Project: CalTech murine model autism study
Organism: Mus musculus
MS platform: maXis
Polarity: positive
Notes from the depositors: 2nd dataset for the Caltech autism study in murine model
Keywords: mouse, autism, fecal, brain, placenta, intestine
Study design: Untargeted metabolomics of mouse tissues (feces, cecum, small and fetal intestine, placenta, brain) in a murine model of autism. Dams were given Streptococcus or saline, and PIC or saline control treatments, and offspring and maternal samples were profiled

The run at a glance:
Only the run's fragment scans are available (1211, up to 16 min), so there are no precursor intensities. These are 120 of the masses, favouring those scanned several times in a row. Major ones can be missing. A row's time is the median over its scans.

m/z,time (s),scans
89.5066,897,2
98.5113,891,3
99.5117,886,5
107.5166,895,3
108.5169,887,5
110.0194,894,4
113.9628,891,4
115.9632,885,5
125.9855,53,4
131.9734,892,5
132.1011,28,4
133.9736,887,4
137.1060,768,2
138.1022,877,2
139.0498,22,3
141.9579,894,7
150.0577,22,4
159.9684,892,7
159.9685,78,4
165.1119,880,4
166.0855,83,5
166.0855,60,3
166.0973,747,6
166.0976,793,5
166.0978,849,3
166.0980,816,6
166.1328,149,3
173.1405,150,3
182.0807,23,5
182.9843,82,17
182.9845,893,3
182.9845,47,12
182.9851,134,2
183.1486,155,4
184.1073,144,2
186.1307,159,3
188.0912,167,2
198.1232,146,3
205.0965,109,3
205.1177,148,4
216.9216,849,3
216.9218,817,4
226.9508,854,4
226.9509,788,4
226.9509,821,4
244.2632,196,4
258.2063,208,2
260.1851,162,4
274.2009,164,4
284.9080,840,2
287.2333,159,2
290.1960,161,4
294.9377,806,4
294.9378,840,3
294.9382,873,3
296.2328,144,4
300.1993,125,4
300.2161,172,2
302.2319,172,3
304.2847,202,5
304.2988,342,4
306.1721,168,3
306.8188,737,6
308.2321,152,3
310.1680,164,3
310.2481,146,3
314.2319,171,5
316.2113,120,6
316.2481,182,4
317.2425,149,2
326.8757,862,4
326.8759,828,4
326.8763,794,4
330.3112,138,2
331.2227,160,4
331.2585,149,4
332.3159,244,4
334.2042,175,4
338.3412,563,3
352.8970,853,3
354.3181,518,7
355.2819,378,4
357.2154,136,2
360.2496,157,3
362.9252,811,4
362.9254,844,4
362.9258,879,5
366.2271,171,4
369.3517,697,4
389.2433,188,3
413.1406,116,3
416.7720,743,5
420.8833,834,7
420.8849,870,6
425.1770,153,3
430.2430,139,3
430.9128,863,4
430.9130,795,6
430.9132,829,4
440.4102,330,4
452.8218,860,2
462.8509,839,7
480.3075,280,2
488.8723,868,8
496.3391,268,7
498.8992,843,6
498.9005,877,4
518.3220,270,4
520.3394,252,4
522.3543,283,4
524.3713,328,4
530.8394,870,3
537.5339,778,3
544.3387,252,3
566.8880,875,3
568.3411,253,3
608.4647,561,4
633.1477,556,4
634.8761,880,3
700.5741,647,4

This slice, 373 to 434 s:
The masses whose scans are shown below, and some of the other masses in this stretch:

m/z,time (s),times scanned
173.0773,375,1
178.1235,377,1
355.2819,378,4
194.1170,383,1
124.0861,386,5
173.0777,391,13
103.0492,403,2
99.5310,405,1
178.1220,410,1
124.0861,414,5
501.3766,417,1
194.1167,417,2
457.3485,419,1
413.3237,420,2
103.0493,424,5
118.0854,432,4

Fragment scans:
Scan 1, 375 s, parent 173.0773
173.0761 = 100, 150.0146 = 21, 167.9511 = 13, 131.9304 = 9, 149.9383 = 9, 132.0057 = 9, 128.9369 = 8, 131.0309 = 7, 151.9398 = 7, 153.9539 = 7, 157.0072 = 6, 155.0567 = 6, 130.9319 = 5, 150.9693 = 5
Reads as inorganic or metal-containing ion. A better scan would help confirm this. Estimated probability 0.73.

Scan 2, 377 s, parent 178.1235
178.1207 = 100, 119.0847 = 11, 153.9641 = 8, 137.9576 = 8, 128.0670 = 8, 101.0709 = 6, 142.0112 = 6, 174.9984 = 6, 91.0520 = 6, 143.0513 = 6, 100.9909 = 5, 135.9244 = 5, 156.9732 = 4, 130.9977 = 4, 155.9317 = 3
Ion formula C11H16NO+; adduct and structure open. A better scan would help confirm this.

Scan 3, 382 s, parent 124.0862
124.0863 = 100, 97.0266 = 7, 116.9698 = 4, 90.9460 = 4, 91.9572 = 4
Ion formula probably C6H10N3+.

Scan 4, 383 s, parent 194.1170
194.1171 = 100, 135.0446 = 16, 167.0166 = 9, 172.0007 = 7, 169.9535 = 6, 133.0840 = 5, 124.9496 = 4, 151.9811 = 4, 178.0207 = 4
Ion formula probably C11H16NO2+.

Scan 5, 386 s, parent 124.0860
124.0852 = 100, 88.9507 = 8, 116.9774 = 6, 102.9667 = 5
Ion formula probably C6H10N3+. A better scan would help confirm this.

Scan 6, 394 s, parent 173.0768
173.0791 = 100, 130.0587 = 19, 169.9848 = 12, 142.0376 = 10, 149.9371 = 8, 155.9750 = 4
Reads as inorganic or metal-containing ion. A better scan would help confirm this. Estimated probability 0.69.

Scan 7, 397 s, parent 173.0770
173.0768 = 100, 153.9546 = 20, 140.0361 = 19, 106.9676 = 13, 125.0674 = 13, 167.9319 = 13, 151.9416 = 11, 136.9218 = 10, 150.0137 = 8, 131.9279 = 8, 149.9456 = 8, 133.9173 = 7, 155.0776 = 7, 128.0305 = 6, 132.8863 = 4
Reads as inorganic or metal-containing ion. A better scan would help confirm this. Estimated probability 0.52.

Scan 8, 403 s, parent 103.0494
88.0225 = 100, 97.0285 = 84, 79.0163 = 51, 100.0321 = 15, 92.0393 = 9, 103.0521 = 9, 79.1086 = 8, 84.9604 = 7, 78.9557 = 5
Ion formula probably C3H7N2O2+. A better scan would help confirm this. Some main peaks are unassigned, so the spectrum may be mixed.

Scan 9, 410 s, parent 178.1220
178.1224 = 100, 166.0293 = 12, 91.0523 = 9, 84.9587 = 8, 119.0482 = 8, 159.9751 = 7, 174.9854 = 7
Ion formula probably C11H16NO+.

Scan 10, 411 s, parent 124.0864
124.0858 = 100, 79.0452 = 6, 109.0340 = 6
Ion formula probably C6H10N3+. A better scan would help confirm this.

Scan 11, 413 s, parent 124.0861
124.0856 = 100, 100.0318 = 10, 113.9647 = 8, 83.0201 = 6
Ion formula probably C6H10N3+.

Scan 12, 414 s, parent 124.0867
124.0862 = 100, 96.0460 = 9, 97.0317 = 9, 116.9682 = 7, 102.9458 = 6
Ion formula probably C6H10N3+.

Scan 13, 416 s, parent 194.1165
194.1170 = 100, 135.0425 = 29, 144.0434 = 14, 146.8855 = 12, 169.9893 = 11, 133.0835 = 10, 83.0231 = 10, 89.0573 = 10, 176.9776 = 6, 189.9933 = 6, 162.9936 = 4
Ion formula probably C11H16NO2+. A better scan would help confirm this.

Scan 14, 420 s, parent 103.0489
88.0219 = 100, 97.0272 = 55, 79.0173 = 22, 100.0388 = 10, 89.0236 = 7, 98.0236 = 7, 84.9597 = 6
Unknown.

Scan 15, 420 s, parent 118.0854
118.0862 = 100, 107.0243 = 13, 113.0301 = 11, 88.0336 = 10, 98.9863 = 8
Ion formula probably C5H12NO2+.

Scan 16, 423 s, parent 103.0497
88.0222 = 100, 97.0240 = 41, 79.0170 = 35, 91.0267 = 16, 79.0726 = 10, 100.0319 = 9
Ion formula probably C3H7N2O2+. A better scan would help confirm this. Some main peaks are unassigned, so the spectrum may be mixed.

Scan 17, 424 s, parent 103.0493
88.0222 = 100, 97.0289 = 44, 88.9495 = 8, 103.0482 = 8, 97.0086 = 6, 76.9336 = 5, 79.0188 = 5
Ion formula probably C3H7N2O2+. A better scan would help confirm this. Some main peaks are unassigned, so the spectrum may be mixed.

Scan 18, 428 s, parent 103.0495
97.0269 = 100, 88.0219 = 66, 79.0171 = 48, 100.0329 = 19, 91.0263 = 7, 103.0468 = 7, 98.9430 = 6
Ion formula probably C3H7N2O2+. A better scan would help confirm this. Some main peaks are unassigned, so the spectrum may be mixed.

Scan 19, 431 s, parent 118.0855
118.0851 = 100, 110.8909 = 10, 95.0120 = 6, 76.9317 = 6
Ion formula probably C5H12NO2+.

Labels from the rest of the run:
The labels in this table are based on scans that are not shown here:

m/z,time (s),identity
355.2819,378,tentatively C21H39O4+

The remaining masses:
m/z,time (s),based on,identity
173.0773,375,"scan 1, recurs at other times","probably an inorganic or metal-containing ion (perhaps background, or a peak's tail)"
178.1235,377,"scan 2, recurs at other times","probably C11H16NO+ (perhaps background, or a peak's tail)"
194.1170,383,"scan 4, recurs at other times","tentatively C11H16NO2+ (perhaps background, or a peak's tail)"
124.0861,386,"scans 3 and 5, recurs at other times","tentatively C6H10N3+ (perhaps background, or a peak's tail)"
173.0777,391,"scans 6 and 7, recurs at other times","probably an inorganic or metal-containing ion (perhaps background, or a peak's tail)"
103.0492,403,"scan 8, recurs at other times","tentatively C3H7N2O2+ (the spectrum may be mixed) (perhaps background, or a peak's tail)"
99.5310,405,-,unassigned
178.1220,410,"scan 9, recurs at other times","tentatively C11H16NO+ (perhaps background, or a peak's tail)"
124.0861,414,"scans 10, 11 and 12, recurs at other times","tentatively C6H10N3+ (perhaps background, or a peak's tail)"
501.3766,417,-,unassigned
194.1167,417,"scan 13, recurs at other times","tentatively C11H16NO2+ (perhaps background, or a peak's tail)"
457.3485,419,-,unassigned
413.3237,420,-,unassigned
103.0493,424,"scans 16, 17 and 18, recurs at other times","tentatively C3H7N2O2+ (the spectrum may be mixed) (perhaps background, or a peak's tail)"
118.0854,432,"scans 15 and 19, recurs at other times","tentatively C5H12NO2+ (perhaps background, or a peak's tail)"